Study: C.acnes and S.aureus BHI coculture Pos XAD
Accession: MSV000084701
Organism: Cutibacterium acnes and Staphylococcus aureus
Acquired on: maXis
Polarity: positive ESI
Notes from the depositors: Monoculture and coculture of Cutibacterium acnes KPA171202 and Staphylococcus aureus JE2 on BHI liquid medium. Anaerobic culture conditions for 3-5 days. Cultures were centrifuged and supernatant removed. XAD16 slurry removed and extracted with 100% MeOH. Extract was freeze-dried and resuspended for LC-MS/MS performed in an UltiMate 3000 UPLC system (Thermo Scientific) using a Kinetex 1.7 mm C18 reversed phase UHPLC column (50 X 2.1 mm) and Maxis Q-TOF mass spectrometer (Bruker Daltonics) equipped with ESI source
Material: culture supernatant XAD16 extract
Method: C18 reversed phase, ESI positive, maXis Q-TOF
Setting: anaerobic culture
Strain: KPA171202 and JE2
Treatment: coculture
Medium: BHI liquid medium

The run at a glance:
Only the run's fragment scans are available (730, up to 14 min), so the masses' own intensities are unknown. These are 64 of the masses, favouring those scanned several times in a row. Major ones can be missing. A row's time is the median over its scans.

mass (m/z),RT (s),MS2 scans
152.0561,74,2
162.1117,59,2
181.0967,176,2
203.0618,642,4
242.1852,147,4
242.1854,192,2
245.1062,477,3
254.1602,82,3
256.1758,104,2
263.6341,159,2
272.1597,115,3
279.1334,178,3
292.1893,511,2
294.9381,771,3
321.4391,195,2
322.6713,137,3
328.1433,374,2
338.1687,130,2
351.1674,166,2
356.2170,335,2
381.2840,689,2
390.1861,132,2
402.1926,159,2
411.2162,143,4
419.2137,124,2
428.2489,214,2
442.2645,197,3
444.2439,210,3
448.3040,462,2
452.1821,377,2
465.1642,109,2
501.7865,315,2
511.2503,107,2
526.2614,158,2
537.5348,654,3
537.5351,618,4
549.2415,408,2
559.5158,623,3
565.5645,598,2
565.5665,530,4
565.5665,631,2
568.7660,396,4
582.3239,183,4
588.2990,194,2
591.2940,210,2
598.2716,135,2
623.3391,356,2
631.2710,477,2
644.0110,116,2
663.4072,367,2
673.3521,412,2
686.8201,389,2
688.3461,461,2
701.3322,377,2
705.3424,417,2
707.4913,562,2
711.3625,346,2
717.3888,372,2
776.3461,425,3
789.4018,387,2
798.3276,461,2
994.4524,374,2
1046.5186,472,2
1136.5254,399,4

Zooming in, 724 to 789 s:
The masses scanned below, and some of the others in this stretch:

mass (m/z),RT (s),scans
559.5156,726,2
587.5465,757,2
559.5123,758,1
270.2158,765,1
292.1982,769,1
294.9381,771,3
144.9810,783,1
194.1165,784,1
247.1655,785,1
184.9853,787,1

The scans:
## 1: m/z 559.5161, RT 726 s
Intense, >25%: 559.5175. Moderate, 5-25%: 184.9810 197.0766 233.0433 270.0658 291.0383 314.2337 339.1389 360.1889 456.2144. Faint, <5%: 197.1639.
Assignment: The ion is C34H68N2NaO2+. This ion alone may not settle the call.

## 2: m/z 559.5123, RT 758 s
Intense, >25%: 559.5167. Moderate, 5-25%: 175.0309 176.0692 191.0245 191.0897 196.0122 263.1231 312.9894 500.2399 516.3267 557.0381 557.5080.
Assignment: Tentative composition C34H68N2NaO2+. This ion alone may not settle the call.

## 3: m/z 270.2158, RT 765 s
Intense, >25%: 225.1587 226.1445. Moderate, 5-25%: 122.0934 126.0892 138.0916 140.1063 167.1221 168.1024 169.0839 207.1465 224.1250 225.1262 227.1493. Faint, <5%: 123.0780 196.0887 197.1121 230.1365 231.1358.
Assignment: Tentative composition C14H28N3O2+. This scan alone may not settle the call.

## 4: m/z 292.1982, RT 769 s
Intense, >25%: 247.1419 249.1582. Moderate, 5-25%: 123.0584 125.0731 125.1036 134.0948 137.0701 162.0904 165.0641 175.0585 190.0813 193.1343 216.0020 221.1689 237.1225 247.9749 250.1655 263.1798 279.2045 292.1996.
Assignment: Tentative composition C14H27N3NaO2+. This ion alone may not settle the call.

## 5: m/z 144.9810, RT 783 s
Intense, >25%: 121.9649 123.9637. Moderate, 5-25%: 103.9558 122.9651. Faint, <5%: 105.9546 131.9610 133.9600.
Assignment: Likely inorganic or metal-containing ion.

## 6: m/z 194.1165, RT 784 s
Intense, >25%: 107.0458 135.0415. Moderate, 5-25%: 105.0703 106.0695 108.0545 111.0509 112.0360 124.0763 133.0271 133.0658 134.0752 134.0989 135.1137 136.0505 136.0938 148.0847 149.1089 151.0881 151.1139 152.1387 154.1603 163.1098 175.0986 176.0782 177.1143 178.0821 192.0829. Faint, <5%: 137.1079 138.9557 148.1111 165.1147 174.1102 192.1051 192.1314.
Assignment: The ion is C11H16NO2+. Much of the strong signal is not assigned to this ion.

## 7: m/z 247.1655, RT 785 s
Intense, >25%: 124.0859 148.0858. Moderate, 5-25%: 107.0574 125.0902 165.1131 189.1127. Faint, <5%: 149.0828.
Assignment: Tentative composition C12H19N6+.
Peak assignments:
- 124.0859 = C6H10N3+
- 148.0858 = C8H10N3+
- 165.1131 = C8H13N4+
- 189.1127 = C10H13N4+

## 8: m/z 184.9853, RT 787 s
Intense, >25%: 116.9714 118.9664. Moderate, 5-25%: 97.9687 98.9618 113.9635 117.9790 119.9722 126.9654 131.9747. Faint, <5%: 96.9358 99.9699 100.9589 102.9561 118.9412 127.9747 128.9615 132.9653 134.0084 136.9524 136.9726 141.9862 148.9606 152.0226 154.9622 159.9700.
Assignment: Likely inorganic or metal-containing ion.

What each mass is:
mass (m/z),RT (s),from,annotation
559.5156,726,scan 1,probably C34H68N2NaO2+
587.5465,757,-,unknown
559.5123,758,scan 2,tentatively C34H68N2NaO2+
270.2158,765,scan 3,tentatively C14H28N3O2+
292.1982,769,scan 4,tentatively C14H27N3NaO2+
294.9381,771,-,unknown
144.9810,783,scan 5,probably an inorganic or metal-containing ion
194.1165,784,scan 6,probably C11H16NO2+ (the spectrum may be mixed)
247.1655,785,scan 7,tentatively C12H19N6+
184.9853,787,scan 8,probably an inorganic or metal-containing ion